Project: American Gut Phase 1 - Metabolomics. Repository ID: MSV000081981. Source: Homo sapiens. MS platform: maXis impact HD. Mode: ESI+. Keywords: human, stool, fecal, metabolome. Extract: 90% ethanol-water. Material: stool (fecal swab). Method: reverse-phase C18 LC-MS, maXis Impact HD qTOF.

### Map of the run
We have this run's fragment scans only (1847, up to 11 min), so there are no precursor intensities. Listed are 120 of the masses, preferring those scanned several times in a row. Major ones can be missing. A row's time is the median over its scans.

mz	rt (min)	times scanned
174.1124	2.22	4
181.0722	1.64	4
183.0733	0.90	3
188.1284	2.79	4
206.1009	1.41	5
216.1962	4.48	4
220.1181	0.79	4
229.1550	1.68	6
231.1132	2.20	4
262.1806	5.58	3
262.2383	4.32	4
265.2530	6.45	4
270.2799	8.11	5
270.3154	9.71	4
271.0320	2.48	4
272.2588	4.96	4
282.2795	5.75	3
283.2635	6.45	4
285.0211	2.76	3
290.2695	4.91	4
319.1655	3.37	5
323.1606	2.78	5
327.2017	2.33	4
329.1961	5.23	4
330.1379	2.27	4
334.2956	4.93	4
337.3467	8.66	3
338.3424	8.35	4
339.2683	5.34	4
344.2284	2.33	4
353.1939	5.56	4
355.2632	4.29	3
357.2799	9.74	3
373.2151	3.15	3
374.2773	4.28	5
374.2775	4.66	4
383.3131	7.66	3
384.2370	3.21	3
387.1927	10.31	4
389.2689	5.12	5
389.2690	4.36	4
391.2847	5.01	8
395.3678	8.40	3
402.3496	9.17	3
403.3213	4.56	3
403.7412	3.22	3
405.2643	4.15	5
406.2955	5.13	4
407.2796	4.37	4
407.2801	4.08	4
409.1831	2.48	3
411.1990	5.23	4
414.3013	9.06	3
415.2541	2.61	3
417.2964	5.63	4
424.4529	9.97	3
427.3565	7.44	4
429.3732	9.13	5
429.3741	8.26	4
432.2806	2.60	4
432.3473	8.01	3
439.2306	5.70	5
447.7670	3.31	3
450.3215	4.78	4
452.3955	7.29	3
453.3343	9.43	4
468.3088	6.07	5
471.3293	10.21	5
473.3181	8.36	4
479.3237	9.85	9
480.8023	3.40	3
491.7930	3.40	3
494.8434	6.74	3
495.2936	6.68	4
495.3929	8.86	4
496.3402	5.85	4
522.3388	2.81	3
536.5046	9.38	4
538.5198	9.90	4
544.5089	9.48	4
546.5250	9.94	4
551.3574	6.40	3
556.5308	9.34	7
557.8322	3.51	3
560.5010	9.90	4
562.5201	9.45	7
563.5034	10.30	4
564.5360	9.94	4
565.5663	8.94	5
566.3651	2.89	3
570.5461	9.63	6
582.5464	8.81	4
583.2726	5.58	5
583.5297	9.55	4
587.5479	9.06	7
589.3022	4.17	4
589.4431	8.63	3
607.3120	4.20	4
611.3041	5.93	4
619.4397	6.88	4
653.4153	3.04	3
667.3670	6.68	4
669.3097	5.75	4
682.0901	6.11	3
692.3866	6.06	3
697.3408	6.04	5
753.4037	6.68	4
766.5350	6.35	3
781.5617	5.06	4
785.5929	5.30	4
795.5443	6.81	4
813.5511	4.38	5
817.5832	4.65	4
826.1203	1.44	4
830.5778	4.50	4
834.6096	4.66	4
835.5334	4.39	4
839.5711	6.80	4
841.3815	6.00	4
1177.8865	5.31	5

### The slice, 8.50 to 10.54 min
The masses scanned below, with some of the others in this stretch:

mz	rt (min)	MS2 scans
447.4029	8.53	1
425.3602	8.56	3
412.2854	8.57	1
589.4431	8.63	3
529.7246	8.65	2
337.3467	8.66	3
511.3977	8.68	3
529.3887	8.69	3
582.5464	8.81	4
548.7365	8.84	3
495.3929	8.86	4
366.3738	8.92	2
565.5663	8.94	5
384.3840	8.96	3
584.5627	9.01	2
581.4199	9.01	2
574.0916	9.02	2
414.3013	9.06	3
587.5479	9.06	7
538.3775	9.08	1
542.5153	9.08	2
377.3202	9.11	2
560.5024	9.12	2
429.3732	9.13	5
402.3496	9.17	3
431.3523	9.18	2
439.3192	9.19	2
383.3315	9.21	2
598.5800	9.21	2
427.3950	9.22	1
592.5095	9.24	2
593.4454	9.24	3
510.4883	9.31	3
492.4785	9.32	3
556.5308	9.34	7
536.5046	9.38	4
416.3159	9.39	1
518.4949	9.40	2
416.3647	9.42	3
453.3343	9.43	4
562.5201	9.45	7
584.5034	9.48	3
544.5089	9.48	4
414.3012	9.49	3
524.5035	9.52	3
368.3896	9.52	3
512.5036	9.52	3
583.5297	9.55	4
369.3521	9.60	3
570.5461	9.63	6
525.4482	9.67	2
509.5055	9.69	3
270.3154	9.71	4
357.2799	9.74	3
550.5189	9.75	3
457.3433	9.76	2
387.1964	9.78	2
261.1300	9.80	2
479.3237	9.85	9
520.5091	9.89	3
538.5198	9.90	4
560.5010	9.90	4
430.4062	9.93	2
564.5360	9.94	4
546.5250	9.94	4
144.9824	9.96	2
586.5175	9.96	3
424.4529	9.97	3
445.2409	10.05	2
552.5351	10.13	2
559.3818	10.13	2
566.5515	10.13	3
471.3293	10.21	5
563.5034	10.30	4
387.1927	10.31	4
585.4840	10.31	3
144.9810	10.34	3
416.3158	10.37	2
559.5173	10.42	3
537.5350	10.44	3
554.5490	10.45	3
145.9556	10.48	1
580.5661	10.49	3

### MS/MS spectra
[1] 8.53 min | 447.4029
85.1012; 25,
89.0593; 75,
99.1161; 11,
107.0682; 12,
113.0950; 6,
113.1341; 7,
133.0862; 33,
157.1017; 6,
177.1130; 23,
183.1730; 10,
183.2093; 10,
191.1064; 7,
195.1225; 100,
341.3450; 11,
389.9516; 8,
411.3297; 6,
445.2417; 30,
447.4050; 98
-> C26H55O5+; most likely C26H54O5 as [M+H]+. No structure assigned.
Structure candidates for C26H54O5 [M+H]+, most likely first:
2-[2-[2-(2-octadecoxyethoxy)ethoxy]ethoxy]ethanol, CCCCCCCCCCCCCCCCCCOCCOCCOCCOCCO, p=0.49
none of these, p=0.51

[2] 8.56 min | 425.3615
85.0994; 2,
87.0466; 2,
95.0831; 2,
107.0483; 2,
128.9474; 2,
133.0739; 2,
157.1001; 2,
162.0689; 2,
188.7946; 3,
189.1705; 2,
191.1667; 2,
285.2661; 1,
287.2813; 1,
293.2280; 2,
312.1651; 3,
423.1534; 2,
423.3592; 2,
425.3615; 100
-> Ion formula probably C26H49O4+. A better scan would help confirm this.

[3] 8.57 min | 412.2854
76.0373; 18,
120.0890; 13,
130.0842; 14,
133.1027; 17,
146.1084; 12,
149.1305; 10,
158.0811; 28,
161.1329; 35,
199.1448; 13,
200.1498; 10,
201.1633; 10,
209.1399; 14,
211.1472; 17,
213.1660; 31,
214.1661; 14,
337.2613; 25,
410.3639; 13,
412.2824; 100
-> Fragments with one fitting formula: 161.1329 C12H17+, 158.0811 C7H12NO3+.

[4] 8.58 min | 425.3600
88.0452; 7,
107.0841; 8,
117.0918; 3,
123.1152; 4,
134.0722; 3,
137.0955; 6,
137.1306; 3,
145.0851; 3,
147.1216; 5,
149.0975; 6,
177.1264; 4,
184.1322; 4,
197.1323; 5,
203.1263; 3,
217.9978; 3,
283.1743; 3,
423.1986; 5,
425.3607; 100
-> Ion formula C24H50NaO4+; adduct and structure open. Another ion of the same compound would help confirm this.

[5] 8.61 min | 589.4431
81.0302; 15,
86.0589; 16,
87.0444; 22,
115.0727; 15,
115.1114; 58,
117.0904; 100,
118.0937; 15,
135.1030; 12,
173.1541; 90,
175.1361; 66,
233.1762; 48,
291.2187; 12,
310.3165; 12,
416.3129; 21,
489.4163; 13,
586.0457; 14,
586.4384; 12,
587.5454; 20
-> Fragments with one fitting formula: 173.1541 C10H21O2+, 87.0444 C4H7O2+.

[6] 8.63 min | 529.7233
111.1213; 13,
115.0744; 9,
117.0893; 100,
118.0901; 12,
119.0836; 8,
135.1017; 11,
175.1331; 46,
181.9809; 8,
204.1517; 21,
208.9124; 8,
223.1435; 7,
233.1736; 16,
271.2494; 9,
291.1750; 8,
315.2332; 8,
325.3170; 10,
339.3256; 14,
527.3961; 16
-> Fragments with one fitting formula: 135.1017 C6H15O3+.

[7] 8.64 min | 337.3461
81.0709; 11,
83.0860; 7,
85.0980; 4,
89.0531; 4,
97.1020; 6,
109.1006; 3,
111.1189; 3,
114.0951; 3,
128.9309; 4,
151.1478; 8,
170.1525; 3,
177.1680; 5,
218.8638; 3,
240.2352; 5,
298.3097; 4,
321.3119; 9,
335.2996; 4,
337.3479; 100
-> Ion formula probably C23H45O+.

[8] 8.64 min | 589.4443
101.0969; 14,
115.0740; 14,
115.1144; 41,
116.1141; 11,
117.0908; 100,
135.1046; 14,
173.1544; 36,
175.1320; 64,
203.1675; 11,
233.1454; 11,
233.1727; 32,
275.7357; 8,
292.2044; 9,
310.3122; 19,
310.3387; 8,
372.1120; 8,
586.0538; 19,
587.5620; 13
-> Ion formula probably C36H61O6+. A better scan would help confirm this.

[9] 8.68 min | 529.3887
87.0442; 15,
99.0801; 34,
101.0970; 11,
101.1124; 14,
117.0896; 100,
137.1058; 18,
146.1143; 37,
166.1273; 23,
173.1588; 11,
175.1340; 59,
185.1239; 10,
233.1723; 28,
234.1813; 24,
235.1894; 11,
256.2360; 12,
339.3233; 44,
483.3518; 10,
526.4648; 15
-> Ion formula probably C33H53O5+.

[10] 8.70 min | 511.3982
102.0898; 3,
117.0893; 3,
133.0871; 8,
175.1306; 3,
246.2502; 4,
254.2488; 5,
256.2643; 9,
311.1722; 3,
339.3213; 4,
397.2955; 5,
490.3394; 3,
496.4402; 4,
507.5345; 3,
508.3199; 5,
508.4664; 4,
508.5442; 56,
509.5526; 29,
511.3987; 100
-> Ion formula probably C28H56NaO6+. A better scan would help confirm this.

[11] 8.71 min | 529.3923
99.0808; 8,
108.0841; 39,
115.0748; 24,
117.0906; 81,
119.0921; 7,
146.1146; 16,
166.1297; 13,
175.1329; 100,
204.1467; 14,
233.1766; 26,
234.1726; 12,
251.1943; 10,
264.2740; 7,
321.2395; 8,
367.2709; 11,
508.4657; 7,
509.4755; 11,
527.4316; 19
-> Fragments with one fitting formula: 99.0808 C6H11O+.

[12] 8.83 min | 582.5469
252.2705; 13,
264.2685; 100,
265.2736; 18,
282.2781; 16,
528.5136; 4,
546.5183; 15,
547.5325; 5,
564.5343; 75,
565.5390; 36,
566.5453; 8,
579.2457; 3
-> A weak lead: Cer 36:1;O3, C36H71NO4, [M+H]+. A better scan would help confirm this.

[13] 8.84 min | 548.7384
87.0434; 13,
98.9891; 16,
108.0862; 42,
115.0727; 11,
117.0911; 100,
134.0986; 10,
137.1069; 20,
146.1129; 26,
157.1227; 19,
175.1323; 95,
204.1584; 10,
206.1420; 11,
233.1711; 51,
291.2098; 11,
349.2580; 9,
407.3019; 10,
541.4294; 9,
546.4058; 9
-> Fragments with one fitting formula: 157.1227 C9H17O2+, 117.0911 C6H13O2+.

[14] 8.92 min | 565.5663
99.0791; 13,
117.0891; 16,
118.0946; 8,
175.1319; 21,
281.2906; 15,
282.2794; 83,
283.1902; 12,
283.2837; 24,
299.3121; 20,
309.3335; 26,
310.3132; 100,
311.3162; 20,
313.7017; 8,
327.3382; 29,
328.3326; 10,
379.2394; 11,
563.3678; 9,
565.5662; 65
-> Ion formula probably C36H73N2O2+. A better scan would help confirm this.

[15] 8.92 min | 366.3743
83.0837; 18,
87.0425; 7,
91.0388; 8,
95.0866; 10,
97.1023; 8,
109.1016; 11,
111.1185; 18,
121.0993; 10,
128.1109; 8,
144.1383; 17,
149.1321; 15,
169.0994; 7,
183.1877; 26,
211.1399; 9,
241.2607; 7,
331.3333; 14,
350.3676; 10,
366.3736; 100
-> Ion formula C24H48NO+; adduct and structure open. A better scan would help confirm this.

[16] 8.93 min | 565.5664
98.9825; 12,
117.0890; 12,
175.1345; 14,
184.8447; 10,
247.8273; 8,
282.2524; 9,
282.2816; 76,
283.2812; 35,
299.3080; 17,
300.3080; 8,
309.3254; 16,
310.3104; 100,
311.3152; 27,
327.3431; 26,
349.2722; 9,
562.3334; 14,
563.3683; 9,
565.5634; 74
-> No annotation.

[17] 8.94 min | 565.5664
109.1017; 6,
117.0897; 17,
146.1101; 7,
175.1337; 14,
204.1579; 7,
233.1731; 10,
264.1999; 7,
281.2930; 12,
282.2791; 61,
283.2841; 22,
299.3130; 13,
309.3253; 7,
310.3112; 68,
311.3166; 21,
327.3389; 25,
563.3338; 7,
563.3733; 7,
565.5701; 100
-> Ion formula probably C36H73N2O2+.

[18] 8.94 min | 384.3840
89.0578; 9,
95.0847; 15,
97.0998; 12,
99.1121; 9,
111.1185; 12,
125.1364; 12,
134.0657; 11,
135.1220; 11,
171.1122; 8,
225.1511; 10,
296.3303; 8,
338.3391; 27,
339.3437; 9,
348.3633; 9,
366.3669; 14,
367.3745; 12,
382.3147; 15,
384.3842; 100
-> Ion formula probably C24H50NO2+.

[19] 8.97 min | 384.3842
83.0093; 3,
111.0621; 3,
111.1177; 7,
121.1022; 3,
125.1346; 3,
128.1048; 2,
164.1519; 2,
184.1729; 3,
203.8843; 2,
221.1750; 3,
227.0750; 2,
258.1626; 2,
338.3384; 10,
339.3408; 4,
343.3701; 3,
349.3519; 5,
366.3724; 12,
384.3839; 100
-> Ion formula C24H50NO2+; adduct and structure open.

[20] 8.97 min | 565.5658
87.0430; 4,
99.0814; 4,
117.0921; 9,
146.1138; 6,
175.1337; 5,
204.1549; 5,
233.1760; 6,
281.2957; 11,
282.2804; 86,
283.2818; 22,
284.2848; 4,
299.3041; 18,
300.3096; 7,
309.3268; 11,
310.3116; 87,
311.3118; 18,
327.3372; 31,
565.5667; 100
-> Likely N-[2-(hexadecanoylamino)ethyl]octadecanamide, CCCCCCCCCCCCCCCCCC(=O)NCCNC(=O)CCCCCCCCCCCCCCC or a close isomer (C36H72N2O2, [M+H]+).

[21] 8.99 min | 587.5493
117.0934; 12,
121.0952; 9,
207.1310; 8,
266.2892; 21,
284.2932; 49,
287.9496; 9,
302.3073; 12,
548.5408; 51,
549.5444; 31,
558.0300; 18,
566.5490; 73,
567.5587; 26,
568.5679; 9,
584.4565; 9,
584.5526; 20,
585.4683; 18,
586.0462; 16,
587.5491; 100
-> Ion formula probably C36H72N2NaO2+. Another ion of the same compound would help confirm this.

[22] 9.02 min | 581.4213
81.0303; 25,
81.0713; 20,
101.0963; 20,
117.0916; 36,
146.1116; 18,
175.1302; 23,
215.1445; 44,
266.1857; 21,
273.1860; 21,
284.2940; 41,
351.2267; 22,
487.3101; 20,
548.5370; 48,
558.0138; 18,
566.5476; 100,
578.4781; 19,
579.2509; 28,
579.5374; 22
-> Fragments with one fitting formula: 117.0916 C6H13O2+, 101.0963 C6H13O+.

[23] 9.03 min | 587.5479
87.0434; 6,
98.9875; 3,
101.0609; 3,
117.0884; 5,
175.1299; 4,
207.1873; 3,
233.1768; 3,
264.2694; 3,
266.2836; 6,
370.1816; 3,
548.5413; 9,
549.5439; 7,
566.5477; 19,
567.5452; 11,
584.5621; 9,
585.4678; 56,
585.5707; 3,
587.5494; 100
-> Ion formula probably C36H72N2NaO2+. Another ion of the same compound would help confirm this.

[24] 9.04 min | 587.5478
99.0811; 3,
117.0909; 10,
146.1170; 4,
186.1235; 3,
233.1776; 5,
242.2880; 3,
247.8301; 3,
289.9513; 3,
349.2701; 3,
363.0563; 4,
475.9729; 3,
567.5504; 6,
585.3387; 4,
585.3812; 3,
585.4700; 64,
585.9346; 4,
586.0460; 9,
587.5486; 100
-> Ion formula probably C36H72N2NaO2+. Another ion of the same compound would help confirm this.

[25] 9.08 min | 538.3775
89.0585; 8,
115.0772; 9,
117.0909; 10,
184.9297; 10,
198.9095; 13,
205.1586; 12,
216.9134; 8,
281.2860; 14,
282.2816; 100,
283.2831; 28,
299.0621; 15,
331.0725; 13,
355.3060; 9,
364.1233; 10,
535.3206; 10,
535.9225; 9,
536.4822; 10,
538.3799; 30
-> Fragments with one fitting formula: 117.0909 C6H13O2+.

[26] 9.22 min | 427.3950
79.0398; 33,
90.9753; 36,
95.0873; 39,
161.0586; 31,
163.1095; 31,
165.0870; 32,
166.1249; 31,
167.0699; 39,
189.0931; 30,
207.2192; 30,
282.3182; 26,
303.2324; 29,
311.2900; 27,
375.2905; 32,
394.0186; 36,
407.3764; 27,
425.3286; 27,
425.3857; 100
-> Ion formula probably C30H51O+. A better scan would help confirm this.

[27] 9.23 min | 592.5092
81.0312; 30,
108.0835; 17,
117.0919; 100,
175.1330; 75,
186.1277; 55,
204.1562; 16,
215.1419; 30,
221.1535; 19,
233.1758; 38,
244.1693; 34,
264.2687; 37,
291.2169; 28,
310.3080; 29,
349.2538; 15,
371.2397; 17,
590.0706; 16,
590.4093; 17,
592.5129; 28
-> Ion formula probably C40H66NO2+.

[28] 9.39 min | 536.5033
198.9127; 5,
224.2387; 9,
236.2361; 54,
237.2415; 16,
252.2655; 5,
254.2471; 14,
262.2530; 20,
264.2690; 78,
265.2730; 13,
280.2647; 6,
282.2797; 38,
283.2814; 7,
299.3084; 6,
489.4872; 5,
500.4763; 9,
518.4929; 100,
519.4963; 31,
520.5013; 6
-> Fragments are those of a ceramide. Mass fits Cer 34:2;O2, C34H65NO3, as [M+H]+.

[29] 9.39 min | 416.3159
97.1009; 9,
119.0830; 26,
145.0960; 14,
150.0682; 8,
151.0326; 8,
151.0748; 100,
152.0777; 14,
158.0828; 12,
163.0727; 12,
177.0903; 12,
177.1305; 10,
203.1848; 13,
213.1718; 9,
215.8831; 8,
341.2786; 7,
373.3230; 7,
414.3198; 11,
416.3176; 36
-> Ion formula C26H42NO3+; adduct and structure open.

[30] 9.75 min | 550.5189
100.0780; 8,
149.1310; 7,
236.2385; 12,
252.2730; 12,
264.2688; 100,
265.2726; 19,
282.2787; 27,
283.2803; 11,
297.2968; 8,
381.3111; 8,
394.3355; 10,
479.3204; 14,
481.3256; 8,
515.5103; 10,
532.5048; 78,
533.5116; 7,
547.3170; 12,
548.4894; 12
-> ceramide; Cer 18:1;O2/17:1; C35H67NO3; [M+H]+.

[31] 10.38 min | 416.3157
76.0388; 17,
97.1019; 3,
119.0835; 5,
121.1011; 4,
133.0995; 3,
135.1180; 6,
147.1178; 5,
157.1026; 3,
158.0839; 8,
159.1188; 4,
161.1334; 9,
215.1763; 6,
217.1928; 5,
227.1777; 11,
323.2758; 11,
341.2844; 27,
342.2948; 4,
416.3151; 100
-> Ion formula C26H42NO3+; adduct and structure open.

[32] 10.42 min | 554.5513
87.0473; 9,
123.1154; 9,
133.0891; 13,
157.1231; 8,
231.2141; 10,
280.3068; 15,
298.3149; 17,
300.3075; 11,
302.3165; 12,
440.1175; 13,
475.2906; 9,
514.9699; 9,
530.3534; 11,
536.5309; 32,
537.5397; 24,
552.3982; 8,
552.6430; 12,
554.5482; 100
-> Ion formula probably C35H72NO3+. A better scan would help confirm this.

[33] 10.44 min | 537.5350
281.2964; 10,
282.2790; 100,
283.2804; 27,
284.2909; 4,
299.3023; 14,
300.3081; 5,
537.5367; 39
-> [M+H]+ of C34H68N2O2; a weak lead is N-[2-(hexadecanoylamino)ethyl]hexadecanamide, CCCCCCCCCCCCCCCC(=O)NCCNC(=O)CCCCCCCCCCCCCCC or something close to it. A better scan would help confirm this.

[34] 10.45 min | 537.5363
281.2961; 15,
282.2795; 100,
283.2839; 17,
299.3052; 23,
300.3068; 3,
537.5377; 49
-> [M+H]+ of C34H68N2O2; a weak lead is N-[2-(hexadecanoylamino)ethyl]hexadecanamide, CCCCCCCCCCCCCCCC(=O)NCCNC(=O)CCCCCCCCCCCCCCC or something close to it.

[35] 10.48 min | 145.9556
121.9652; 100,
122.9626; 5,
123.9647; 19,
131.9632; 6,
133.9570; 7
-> Likely inorganic or metal-containing ion.

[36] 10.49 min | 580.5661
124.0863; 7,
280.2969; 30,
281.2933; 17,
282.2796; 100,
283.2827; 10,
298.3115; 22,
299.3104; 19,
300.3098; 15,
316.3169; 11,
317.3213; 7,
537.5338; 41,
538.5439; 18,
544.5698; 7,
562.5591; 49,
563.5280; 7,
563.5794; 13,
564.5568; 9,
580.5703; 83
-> Likely the lipid Cer 37:1;O2 (C37H73NO3, [M+H]+).

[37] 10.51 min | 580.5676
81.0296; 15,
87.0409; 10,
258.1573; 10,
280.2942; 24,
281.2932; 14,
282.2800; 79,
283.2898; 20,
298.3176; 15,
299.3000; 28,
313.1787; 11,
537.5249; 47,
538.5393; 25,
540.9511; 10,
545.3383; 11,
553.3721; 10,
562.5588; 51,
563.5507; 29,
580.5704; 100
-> Ion formula probably C37H74NO3+.

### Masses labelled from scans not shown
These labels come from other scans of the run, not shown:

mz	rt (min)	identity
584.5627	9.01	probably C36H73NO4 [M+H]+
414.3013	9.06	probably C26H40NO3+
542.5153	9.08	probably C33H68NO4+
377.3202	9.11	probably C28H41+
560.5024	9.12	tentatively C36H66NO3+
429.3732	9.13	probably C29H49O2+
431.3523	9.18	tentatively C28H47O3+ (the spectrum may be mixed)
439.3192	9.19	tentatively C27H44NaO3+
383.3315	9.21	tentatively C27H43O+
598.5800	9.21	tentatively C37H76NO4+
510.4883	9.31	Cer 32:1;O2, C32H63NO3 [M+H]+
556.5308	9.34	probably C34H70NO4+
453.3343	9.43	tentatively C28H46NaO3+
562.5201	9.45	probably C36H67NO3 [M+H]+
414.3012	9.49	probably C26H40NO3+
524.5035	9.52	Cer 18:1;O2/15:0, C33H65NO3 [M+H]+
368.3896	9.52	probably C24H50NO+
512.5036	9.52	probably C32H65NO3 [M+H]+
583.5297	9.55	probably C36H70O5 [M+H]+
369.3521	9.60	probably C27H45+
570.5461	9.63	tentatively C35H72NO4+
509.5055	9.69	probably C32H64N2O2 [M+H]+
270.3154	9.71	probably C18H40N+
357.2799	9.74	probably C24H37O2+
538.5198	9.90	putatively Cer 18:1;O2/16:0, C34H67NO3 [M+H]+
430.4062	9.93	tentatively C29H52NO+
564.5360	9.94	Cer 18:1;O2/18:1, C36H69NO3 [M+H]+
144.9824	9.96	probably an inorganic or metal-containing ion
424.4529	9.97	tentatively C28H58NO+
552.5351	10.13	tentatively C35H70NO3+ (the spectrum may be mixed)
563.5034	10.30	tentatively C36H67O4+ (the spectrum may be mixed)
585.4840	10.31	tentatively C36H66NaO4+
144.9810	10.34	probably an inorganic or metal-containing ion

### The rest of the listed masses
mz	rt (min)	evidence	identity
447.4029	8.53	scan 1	probably C26H54O5 [M+H]+
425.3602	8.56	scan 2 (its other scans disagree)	tentatively C26H49O4+
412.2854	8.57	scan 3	not assigned
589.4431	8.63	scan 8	tentatively C36H61O6+
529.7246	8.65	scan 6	not assigned
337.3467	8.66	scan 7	tentatively C23H45O+
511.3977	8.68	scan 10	tentatively C28H56NaO6+
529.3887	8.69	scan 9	tentatively C33H53O5+
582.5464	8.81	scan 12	tentatively Cer 36:1;O3, C36H71NO4 [M+H]+
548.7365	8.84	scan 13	not assigned
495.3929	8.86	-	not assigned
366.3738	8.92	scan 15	probably C24H48NO+
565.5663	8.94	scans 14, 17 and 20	likely N-[2-(hexadecanoylamino)ethyl]octadecanamide or an isomer, C36H72N2O2 [M+H]+, usually a lab contaminant
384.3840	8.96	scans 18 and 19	tentatively C24H50NO2+
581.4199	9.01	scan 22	not assigned
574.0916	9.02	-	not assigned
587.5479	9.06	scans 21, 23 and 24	tentatively C36H72N2NaO2+
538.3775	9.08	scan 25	not assigned
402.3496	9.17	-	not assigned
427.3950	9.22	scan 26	tentatively C30H51O+
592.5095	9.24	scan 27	tentatively C40H66NO2+
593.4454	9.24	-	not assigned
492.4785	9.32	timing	probably [M+H-H2O]+ of the molecule that gives 510.4883 (Cer 32:1;O2)
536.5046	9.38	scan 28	Cer 34:2;O2, C34H65NO3 [M+H]+
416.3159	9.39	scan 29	C26H42NO3+
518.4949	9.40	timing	probably [M+H-H2O]+ of the molecule that gives 536.5046 (Cer 34:2;O2)
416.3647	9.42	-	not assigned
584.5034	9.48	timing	probably [M+Na]+ of the molecule that gives 562.5201 (C36H67NO3)
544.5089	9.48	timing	probably [M+H-H2O]+ of the molecule that gives 562.5201 (C36H67NO3)
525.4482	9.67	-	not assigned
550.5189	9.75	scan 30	Cer 18:1;O2/17:1, C35H67NO3 [M+H]+
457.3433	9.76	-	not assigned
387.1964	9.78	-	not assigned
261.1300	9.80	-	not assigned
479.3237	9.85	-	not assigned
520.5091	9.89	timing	probably [M+H-H2O]+ of the molecule that gives 538.5198 (putatively Cer 18:1;O2/16:0)
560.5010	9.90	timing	probably [M+Na]+ of the molecule that gives 538.5198 (putatively Cer 18:1;O2/16:0)
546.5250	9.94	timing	probably [M+H-H2O]+ of the molecule that gives 564.5360 (Cer 18:1;O2/18:1)
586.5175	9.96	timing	probably [M+Na]+ of the molecule that gives 564.5360 (Cer 18:1;O2/18:1)
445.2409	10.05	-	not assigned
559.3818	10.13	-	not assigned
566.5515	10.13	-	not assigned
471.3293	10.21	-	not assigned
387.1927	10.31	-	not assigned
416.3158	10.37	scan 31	C26H42NO3+
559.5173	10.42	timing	probably [M+Na]+ of the molecule that gives 537.5350 (tentatively N-[2-(hexadecanoylamino)ethyl]hexadecanamide or an isomer), usually a lab contaminant
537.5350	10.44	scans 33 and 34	tentatively N-[2-(hexadecanoylamino)ethyl]hexadecanamide or an isomer, C34H68N2O2 [M+H]+, usually a lab contaminant
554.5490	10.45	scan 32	tentatively C35H72NO3+
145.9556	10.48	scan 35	probably an inorganic or metal-containing ion
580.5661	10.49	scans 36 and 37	likely Cer 37:1;O2, C37H73NO3 [M+H]+

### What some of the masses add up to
- At 9.31 min, 2 masses probably come from one molecule, Cer 32:1;O2 (C32H63NO3): 510.4883 [M+H]+ and 492.4785 [M+H-H2O]+.
- At 9.38 min, 2 masses probably come from one molecule, Cer 34:2;O2 (C34H65NO3): 536.5046 [M+H]+ and 518.4949 [M+H-H2O]+.
- At 9.45 min, 3 masses probably come from one molecule, C36H67NO3: 562.5201 [M+H]+, 584.5034 [M+Na]+ and 544.5089 [M+H-H2O]+.
- At 9.90 min, 3 masses probably come from one molecule, putatively Cer 18:1;O2/16:0 (C34H67NO3): 538.5198 [M+H]+, 560.5010 [M+Na]+ and 520.5091 [M+H-H2O]+.
- At 9.94 min, 3 masses probably come from one molecule, Cer 18:1;O2/18:1 (C36H69NO3): 564.5360 [M+H]+, 586.5175 [M+Na]+ and 546.5250 [M+H-H2O]+.
- At 10.44 min, 2 masses probably come from one molecule, tentatively N-[2-(hexadecanoylamino)ethyl]hexadecanamide or an isomer (C34H68N2O2), usually a lab contaminant: 537.5350 [M+H]+ and 559.5173 [M+Na]+.